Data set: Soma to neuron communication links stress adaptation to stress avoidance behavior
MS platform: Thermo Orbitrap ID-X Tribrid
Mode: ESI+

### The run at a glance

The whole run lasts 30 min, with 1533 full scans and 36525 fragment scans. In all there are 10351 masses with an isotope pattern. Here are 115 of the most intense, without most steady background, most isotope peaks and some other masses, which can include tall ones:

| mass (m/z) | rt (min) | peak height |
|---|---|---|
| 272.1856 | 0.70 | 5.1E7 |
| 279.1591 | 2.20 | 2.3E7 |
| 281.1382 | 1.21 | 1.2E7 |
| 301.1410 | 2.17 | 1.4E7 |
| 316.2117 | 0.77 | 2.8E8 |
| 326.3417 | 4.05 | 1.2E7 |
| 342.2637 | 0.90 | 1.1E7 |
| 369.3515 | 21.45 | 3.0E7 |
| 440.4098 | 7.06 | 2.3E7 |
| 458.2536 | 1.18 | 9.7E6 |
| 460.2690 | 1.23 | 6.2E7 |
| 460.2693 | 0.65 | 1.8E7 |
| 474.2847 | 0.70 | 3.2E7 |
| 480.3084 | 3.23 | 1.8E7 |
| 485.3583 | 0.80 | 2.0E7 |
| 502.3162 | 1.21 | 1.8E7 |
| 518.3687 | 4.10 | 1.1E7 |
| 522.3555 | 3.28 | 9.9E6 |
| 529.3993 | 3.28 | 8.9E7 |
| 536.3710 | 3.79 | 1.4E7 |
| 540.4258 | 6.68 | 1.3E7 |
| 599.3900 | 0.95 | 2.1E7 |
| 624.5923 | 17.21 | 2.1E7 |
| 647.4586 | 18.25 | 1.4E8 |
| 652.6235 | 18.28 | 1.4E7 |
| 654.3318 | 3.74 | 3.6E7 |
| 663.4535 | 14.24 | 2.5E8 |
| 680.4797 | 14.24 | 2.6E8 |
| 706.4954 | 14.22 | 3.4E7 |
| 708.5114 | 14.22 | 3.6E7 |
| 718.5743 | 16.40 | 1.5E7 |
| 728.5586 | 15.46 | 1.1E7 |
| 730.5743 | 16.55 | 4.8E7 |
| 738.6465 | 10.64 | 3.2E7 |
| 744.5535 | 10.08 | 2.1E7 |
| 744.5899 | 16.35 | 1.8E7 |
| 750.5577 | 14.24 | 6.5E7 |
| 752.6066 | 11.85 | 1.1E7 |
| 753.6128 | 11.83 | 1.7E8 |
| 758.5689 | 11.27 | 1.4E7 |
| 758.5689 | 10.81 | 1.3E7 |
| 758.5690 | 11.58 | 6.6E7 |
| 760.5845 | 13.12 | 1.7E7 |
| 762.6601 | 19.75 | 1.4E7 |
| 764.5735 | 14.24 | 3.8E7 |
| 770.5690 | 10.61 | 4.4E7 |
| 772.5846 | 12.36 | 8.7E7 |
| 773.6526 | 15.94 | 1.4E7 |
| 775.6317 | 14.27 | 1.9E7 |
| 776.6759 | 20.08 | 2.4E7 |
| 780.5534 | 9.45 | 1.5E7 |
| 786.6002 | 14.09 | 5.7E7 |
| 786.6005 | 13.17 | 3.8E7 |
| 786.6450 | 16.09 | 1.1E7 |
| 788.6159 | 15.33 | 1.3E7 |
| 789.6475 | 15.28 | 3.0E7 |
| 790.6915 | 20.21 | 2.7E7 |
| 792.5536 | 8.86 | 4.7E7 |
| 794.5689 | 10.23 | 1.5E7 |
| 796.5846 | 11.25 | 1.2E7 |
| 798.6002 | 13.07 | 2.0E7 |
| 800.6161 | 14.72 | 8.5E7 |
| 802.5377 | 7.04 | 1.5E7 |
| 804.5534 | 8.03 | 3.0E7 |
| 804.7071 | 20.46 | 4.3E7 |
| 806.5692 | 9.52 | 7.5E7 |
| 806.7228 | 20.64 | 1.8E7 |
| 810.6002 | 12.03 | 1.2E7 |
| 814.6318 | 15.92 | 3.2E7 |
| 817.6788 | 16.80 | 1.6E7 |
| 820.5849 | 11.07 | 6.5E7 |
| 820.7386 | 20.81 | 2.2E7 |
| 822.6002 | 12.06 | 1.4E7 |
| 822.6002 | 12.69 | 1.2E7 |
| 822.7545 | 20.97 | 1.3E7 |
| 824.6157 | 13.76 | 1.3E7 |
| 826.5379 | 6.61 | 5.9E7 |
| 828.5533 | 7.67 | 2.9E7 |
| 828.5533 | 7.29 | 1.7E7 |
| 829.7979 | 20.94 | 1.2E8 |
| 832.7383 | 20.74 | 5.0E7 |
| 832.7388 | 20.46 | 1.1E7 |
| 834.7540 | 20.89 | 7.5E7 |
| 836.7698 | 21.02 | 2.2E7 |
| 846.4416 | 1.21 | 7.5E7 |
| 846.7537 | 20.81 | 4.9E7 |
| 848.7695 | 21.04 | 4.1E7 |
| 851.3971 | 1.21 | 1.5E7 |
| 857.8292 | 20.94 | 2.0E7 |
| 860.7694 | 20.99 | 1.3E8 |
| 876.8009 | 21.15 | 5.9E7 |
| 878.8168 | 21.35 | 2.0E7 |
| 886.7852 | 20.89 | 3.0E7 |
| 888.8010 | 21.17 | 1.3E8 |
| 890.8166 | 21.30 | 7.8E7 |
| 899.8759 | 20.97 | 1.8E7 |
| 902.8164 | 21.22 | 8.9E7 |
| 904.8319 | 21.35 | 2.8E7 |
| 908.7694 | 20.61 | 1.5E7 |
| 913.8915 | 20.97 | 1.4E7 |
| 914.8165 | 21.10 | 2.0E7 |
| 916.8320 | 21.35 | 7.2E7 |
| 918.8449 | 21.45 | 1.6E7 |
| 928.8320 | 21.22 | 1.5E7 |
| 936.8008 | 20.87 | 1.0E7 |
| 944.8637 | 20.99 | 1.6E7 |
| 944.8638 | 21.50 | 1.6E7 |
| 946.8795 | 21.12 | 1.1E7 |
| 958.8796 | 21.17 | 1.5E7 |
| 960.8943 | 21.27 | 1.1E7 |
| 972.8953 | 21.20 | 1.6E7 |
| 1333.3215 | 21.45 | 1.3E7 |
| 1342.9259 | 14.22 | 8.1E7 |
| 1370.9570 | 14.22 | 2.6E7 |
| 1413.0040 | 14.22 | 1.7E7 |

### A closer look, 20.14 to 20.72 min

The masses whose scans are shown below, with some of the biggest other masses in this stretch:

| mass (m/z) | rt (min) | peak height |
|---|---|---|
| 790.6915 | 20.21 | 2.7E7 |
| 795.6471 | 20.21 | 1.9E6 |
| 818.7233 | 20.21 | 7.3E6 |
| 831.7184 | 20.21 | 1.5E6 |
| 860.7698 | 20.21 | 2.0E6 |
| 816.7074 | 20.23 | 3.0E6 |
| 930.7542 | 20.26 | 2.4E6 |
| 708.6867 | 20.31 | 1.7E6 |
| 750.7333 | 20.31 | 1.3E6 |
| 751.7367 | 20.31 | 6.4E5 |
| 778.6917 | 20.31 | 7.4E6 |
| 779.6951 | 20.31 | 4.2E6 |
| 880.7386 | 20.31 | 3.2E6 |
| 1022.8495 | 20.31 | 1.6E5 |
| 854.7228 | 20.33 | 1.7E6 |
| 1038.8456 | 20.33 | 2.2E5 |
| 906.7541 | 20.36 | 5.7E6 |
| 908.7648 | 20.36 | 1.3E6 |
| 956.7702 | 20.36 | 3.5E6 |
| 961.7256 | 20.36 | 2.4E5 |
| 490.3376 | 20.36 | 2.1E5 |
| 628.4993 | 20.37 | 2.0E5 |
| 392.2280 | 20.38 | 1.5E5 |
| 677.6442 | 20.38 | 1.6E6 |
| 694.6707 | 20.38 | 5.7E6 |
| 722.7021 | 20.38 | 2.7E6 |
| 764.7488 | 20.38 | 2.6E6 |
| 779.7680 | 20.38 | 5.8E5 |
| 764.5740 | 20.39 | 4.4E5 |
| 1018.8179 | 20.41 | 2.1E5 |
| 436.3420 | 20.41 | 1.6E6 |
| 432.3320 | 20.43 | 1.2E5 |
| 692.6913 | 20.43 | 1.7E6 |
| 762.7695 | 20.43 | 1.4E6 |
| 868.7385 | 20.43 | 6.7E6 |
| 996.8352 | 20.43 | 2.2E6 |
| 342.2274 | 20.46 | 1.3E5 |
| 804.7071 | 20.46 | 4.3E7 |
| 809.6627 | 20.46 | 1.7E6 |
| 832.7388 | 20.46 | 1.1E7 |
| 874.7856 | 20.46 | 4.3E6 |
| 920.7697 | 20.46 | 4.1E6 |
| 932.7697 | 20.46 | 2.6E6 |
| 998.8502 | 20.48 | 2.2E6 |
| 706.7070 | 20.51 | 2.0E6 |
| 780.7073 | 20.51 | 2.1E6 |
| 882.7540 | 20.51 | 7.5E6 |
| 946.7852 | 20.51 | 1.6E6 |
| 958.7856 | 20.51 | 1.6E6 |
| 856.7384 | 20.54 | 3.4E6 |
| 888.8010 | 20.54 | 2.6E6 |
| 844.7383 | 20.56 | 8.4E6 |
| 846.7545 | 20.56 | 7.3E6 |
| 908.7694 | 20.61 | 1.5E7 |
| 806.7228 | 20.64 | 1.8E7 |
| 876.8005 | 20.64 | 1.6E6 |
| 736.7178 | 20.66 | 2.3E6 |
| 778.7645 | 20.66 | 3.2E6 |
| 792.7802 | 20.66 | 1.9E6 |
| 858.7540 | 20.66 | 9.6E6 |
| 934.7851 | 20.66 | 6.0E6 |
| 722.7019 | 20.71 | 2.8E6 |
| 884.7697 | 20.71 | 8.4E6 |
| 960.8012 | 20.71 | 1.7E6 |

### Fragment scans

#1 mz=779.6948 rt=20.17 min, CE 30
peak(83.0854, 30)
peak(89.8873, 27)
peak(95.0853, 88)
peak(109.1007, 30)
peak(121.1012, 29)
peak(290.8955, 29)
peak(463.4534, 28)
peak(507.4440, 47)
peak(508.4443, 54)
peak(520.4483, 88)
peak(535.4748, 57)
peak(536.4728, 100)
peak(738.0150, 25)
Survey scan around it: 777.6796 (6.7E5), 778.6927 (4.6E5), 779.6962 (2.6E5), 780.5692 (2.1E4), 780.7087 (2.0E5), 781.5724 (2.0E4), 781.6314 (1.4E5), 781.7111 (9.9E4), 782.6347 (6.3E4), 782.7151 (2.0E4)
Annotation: Ion formula C48H92NO6+; adduct and structure open. What was isolated is the M+1 isotope of that ion.

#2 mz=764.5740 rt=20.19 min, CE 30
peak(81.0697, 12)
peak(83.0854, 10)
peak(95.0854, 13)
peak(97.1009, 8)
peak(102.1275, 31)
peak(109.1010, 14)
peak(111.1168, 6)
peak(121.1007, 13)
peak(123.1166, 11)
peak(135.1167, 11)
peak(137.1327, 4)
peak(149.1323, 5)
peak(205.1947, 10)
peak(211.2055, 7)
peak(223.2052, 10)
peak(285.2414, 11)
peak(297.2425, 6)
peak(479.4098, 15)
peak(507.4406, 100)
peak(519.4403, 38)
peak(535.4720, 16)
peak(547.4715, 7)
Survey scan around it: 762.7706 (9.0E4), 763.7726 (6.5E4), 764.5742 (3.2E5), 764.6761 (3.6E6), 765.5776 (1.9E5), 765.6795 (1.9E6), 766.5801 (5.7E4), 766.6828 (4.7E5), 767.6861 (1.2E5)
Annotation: By mass alone: 149.1323 C11H17+, 135.1167 C10H15+, 123.1166 C9H15+, 121.1007 C9H13+, 111.1168 C8H15+, 109.1010 C8H13+, 102.1275 C6H16N+, 97.1009 C7H13+, 95.0854 C7H11+, 83.0854 C6H11+, 81.0697 C6H9+. The spectrum may be mixed.

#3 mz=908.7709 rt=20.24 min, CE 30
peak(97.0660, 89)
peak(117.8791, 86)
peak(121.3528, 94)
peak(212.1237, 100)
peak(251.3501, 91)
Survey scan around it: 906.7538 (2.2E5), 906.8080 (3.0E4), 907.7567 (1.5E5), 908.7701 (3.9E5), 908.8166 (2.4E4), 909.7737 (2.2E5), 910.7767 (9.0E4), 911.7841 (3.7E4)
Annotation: Ion formula C58H102NO6+; adduct and structure open. A better scan would help confirm this. Much of the strong signal is not assigned to this ion.

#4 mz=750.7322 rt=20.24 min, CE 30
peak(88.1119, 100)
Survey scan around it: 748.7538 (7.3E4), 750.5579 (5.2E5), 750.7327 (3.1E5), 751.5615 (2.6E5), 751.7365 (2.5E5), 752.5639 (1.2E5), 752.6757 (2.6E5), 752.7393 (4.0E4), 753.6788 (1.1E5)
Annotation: Ion formula probably C48H96NO4+. A better scan would help confirm this. Confidence 0.83. The spectrum may be mixed.

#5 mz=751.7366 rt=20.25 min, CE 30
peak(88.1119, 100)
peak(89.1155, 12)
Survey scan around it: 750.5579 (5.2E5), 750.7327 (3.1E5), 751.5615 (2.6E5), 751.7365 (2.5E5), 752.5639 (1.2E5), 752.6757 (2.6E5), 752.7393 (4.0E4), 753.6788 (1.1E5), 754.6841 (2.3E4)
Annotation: Ion formula probably C48H96NO4+. What was isolated is the M+1 isotope of that ion. Confidence 0.83. The spectrum may be mixed.

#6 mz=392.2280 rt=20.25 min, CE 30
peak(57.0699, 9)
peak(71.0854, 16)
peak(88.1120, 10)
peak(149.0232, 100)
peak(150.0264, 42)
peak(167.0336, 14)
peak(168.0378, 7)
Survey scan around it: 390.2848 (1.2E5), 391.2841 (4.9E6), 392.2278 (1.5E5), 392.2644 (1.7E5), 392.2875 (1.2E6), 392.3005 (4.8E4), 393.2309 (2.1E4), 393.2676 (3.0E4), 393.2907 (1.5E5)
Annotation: Ion formula probably C18H34NO8+. This spectrum alone may not be enough to confirm it. Confidence 0.65. The spectrum may be mixed.
Assigned peaks:
167.0336 C8H7O4+
149.0232 C8H5O3+
71.0854 C5H11+
57.0699 C4H9+

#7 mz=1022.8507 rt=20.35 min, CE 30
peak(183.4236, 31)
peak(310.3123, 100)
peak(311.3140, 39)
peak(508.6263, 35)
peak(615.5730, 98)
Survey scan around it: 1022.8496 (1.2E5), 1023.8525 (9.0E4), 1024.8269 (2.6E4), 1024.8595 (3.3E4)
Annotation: Ion formula probably C61H117NO8P+.

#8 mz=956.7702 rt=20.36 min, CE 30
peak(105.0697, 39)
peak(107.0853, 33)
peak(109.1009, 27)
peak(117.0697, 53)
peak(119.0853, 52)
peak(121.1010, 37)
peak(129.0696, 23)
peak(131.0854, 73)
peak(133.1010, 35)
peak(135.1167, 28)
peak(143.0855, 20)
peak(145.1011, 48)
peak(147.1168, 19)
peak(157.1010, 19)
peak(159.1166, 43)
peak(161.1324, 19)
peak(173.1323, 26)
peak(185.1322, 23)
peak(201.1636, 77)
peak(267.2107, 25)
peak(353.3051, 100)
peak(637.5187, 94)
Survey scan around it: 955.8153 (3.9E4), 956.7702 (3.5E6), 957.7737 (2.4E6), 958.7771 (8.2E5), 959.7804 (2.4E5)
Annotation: [M+NH4]+ of TG 59:11, C62H98O6 (rule-based lipid annotation).
Assigned peaks:
637.5187 C42H69O4+
353.3051 C22H41O3+
267.2107 C20H27+
201.1636 C15H21+
185.1322 C14H17+
173.1323 C13H17+
161.1324 C12H17+
159.1166 C12H15+
157.1010 C12H13+
147.1168 C11H15+
145.1011 C11H13+
143.0855 C11H11+
135.1167 C10H15+
133.1010 C10H13+
131.0854 C10H11+
129.0696 C10H9+
121.1010 C9H13+
119.0853 C9H11+
117.0697 C9H9+
109.1009 C8H13+
107.0853 C8H11+
105.0697 C8H9+

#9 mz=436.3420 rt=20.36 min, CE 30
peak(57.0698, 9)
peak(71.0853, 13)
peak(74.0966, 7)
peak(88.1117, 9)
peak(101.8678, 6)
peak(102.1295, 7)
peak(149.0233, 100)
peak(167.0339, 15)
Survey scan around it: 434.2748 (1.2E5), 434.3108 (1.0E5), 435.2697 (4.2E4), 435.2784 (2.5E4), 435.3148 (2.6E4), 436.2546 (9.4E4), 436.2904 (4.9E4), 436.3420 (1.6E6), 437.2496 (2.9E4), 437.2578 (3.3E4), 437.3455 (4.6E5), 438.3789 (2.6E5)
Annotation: Likely formula C26H42O4 ([M+NH4]+, ion C26H46NO4+). Confidence 0.91. Class: Benzene and substituted derivatives.
Assigned peaks:
167.0339 C8H7O4+
149.0233 C8H5O3+
71.0853 C5H11+
57.0698 C4H9+
Chance of each structure for C26H42O4 [M+NH4]+:
0.11 Dinonyl phthalate, CCCCCCCCCOC(=O)c1ccccc1C(=O)OCCCCCCCCC
0.05 Octyl decyl phthalate, CCCCCCCCCCOC(=O)c1ccccc1C(=O)OCCCCCCCC
0.04 1-O-heptyl 2-O-undecyl benzene-1,2-dicarboxylate, CCCCCCCCCCCOC(=O)c1ccccc1C(=O)OCCCCCCC
0.03 bis(2-ethylheptyl) benzene-1,2-dicarboxylate, CCCCCC(CC)COC(=O)c1ccccc1C(=O)OCC(CC)CCCCC
0.77 something else

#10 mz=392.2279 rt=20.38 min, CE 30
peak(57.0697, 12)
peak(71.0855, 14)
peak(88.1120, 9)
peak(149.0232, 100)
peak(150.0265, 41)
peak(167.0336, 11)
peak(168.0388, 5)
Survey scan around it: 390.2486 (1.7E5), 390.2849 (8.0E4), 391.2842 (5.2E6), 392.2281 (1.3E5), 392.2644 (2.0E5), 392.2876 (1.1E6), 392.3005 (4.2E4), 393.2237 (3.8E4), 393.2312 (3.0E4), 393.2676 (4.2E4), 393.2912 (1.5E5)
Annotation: Ion formula probably C18H34NO8+. This spectrum alone may not be enough to confirm it. Confidence 0.64. The spectrum may be mixed.
Assigned peaks:
167.0336 C8H7O4+
149.0232 C8H5O3+
71.0855 C5H11+
57.0697 C4H9+

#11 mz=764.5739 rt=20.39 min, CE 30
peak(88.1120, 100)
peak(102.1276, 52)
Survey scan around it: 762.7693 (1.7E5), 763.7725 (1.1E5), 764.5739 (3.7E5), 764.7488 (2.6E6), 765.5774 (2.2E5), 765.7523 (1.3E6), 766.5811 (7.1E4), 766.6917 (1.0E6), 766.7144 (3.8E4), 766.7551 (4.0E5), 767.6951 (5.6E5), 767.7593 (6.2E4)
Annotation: By mass alone: 102.1276 C6H16N+, 88.1120 C5H14N+. The spectrum may be mixed.

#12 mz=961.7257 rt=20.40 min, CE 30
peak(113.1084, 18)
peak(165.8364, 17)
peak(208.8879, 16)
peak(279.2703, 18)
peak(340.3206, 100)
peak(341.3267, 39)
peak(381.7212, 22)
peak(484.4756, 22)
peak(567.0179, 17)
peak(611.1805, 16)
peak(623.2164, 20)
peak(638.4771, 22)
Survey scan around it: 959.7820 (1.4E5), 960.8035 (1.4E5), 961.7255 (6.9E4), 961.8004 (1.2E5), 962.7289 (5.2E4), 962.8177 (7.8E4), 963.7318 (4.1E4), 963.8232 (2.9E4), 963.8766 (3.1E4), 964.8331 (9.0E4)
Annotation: Elutes with scan 8, and together they fit one molecule, C62H98O6, as [M+NH4]+ there and [M+Na]+ here. The ion is then C62H98NaO6+.

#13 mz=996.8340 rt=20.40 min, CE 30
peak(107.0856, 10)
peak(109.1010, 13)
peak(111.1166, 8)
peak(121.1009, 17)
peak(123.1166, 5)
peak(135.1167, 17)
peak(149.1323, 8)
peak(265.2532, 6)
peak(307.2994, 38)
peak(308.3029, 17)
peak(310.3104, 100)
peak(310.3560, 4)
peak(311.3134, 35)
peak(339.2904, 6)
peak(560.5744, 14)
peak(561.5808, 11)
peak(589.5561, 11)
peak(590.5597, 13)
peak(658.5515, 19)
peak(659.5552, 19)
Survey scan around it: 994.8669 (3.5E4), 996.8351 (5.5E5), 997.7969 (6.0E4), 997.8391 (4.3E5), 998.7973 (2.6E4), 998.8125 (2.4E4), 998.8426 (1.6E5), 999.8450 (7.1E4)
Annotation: Tentatively CCCCCCC=CCCCCCCCC(=O)OC(COCCCCCCCCCCC=CCCCCCCCC)COP(=O)(O)OCCNC(=O)CCCCCCCCCCCCCCCCC or a related isomer (C59H114NO8P, [M+H]+). Confidence 0.51. Class: Glycerophospholipids.
Assigned peaks:
658.5515 C38H77NO5P+
589.5561 C39H73O3+
560.5744 C38H74NO+
310.3104 C20H40NO+
307.2994 C21H39O+
265.2532 C18H33O+
149.1323 C11H17+
135.1167 C10H15+
123.1166 C9H15+
121.1009 C9H13+
111.1166 C8H15+
109.1010 C8H13+
107.0856 C8H11+

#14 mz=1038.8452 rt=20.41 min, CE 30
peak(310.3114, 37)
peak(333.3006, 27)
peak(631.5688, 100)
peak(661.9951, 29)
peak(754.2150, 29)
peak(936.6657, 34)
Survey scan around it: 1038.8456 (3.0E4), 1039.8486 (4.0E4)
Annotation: Ion formula probably C66H113NNaO6+. This ion alone may not settle the call.

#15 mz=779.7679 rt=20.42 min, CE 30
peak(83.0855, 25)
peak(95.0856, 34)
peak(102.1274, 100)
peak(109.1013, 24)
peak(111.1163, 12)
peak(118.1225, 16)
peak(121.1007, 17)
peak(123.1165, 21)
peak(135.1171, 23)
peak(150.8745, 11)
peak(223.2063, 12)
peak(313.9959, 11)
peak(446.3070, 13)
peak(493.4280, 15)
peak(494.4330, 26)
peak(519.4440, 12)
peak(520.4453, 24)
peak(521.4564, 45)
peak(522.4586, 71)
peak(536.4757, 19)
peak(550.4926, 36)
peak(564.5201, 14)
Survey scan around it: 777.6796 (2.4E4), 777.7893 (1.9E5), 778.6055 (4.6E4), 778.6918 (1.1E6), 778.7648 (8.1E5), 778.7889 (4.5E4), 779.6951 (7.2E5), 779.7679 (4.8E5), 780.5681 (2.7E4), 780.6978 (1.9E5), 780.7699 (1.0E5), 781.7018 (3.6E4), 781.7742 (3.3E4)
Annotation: Ion formula probably C50H100NO4+. What was isolated is the M+1 isotope of that ion. Confidence 0.74. The spectrum may be mixed.

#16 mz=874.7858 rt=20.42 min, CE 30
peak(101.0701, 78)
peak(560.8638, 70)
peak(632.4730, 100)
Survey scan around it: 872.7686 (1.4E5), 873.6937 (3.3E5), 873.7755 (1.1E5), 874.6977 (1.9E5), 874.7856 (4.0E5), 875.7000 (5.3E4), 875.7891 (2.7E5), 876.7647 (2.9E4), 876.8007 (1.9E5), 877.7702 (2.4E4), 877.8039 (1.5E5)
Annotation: Ion formula probably C55H104NO6+. A better scan would help confirm this.

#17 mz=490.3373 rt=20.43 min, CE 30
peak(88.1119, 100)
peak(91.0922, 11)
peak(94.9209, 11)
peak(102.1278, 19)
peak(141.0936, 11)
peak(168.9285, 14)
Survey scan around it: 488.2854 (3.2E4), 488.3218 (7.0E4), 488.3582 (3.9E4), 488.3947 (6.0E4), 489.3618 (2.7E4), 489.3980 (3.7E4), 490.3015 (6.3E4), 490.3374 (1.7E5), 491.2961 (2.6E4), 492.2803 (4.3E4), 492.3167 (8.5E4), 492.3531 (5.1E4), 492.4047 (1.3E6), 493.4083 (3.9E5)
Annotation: By mass alone: 102.1278 C6H16N+, 88.1119 C5H14N+. Formula candidates: C25H48NO8+, score 0.31.

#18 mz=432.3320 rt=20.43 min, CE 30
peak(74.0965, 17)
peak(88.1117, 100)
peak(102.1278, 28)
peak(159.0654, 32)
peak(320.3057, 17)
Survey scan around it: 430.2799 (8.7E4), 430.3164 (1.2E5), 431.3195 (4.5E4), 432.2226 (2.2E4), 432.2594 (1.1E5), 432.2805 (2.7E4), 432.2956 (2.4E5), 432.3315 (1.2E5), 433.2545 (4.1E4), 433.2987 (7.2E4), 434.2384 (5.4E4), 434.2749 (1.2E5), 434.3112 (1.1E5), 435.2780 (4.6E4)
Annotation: Ion formula probably C23H46NO6+. This spectrum alone may not be enough to confirm it. Confidence 0.65. The spectrum may be mixed.
Assigned peaks:
159.0654 C7H11O4+

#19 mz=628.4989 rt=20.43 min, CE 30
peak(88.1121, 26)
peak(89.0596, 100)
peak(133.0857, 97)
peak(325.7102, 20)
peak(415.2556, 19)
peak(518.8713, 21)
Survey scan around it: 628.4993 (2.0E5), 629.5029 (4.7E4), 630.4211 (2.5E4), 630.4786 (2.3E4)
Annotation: Ion formula probably C32H70NO10+. Confidence 0.64.
Assigned peaks:
133.0857 C6H13O3+
89.0596 C4H9O2+

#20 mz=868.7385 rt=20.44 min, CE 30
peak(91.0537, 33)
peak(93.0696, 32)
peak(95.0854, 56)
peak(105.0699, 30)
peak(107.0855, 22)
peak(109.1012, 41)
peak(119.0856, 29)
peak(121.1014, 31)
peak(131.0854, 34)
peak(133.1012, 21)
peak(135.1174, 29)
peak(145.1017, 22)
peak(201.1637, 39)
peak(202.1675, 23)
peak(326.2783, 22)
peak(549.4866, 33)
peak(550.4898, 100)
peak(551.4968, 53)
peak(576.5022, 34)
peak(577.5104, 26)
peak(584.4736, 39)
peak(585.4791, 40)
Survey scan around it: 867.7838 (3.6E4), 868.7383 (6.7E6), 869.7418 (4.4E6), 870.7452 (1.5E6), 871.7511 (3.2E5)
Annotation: Ion formula probably C55H98NO6+. Confidence 0.74. Class: Glycerolipids.
Assigned peaks:
549.4866 C35H65O4+
201.1637 C15H21+
145.1017 C11H13+
135.1174 C10H15+
133.1012 C10H13+
131.0854 C10H11+
121.1014 C9H13+
119.0856 C9H11+
109.1012 C8H13+
107.0855 C8H11+
105.0699 C8H9+
95.0854 C7H11+
93.0696 C7H9+
91.0537 C7H7+

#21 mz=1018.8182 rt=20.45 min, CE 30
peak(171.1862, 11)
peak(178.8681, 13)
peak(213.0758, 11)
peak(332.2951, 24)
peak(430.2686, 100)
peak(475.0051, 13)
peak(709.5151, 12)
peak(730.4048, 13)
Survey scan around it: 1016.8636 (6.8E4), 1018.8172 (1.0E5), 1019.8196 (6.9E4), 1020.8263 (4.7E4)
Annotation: Elutes with scan 13, and the two masses fit one molecule, C59H114NO8P, as [M+H]+ there and [M+Na]+ here. So this ion is probably C59H114NNaO8P+.
Assigned peaks:
430.2686 C20H42NNaO5P+
332.2951 C22H38NO+
213.0758 C10H13O5+

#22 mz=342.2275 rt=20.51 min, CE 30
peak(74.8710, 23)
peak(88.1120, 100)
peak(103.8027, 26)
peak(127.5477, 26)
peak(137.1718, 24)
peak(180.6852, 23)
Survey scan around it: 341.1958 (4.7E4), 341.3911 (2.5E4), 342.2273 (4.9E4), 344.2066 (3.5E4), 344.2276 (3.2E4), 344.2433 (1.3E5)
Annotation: Ion formula probably C18H32NO5+. This ion alone may not settle the call. Much of the strong signal is not assigned to this ion.

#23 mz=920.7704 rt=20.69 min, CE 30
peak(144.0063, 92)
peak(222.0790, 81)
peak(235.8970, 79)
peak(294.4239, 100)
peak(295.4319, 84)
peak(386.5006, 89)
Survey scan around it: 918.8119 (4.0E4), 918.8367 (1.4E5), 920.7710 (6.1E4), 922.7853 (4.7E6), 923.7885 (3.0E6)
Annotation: Ion formula probably C59H102NO6+. A better scan would help confirm this. Much of the strong signal is not assigned to this ion.

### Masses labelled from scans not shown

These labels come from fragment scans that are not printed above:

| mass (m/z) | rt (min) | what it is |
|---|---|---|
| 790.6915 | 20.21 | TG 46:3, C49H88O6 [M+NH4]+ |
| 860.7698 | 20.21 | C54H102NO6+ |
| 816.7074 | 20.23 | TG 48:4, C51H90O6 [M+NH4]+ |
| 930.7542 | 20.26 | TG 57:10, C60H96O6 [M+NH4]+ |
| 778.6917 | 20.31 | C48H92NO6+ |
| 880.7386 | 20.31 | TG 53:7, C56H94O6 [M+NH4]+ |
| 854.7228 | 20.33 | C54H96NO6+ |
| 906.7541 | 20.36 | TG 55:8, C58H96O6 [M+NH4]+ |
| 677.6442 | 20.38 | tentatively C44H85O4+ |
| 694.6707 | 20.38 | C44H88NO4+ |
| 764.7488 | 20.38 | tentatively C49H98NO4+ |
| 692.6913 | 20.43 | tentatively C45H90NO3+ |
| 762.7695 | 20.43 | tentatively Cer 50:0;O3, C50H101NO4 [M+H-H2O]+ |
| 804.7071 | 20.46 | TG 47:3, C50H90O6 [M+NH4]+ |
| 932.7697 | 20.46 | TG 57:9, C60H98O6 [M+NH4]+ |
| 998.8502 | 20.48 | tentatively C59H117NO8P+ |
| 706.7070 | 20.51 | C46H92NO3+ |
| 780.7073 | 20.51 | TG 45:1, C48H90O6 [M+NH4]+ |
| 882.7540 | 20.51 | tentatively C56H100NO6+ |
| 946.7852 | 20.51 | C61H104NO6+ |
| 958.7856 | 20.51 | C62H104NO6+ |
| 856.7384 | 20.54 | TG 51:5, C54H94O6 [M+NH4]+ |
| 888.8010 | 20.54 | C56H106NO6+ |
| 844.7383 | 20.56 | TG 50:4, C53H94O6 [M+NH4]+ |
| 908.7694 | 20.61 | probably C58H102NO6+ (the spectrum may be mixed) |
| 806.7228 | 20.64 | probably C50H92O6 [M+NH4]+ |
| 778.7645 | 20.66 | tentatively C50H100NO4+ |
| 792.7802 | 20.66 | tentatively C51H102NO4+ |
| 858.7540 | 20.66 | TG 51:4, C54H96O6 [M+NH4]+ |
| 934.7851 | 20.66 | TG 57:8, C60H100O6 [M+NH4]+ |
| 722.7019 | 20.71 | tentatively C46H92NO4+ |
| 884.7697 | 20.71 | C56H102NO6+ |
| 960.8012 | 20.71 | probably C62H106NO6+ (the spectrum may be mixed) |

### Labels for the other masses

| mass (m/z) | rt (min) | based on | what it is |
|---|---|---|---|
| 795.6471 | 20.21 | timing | probably [M+Na]+ of the molecule that gives 790.6915 (TG 46:3) |
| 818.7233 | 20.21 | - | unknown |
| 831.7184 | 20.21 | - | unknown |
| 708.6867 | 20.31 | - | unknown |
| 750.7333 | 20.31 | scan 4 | tentatively C48H96NO4+ (the spectrum may be mixed) |
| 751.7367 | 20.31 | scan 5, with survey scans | probably an isotope peak of 750.7333 |
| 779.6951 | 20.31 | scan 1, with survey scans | probably an isotope peak of 778.6917 |
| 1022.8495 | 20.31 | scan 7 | tentatively C61H117NO8P+ |
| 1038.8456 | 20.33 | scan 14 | tentatively C66H113NNaO6+ |
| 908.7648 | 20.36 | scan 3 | probably C58H102NO6+ (the spectrum may be mixed) |
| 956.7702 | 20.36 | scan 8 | TG 59:11, C62H98O6 [M+NH4]+ |
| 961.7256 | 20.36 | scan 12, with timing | probably [M+Na]+ of the molecule that gives 956.7702 (TG 59:11) |
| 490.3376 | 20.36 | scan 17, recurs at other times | unknown (perhaps background, or a peak's tail) |
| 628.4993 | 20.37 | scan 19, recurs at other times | tentatively C32H70NO10+ (perhaps background, or a peak's tail) |
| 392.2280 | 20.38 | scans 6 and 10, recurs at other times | tentatively C18H34NO8+ (the spectrum may be mixed) (perhaps background, or a peak's tail) |
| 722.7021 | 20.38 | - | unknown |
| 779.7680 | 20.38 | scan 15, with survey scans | probably an isotope peak of 778.7646 |
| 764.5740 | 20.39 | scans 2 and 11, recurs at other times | unknown (perhaps background, or a peak's tail) |
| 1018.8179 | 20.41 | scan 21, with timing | probably [M+Na]+ of the molecule that gives 996.8352 (C59H114NO8P) |
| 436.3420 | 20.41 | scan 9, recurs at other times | probably C26H42O4 [M+NH4]+ (perhaps background, or a peak's tail) |
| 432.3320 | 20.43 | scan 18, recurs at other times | tentatively C23H46NO6+ (the spectrum may be mixed) (perhaps background, or a peak's tail) |
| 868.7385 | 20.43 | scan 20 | tentatively C55H98NO6+ |
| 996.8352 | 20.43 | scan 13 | tentatively CCCCCCC=CCCCCCCCC(=O)OC(COCCCCCCCCCCC=CCCCCCCCC)COP(=O)(O)OCCNC(=O)CCCCCCCCCCCCCCCCC or an isomer, C59H114NO8P [M+H]+ |
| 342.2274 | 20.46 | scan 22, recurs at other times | tentatively C18H32NO5+ (the spectrum may be mixed) (perhaps background, or a peak's tail) |
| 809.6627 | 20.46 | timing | probably [M+Na]+ of the molecule that gives 804.7071 (TG 47:3) |
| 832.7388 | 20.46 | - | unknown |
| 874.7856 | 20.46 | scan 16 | tentatively C55H104NO6+ |
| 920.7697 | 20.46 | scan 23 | tentatively C59H102NO6+ (the spectrum may be mixed) |
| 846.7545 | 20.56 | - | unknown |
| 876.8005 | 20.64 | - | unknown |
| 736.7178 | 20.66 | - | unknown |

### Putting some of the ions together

- At 20.21 min, 2 masses probably come from one molecule, TG 46:3 (C49H88O6): 790.6915 [M+NH4]+ and 795.6471 [M+Na]+.
- At 20.36 min, 2 masses probably come from one molecule, TG 59:11 (C62H98O6): 956.7702 [M+NH4]+ and 961.7256 [M+Na]+.
- At 20.43 min, 2 masses probably come from one molecule, tentatively CCCCCCC=CCCCCCCCC(=O)OC(COCCCCCCCCCCC=CCCCCCCCC)COP(=O)(O)OCCNC(=O)CCCCCCCCCCCCCCCCC or an isomer (C59H114NO8P): 996.8352 [M+H]+ and 1018.8179 [M+Na]+.
- At 20.46 min, 2 masses probably come from one molecule, TG 47:3 (C50H90O6): 804.7071 [M+NH4]+ and 809.6627 [M+Na]+.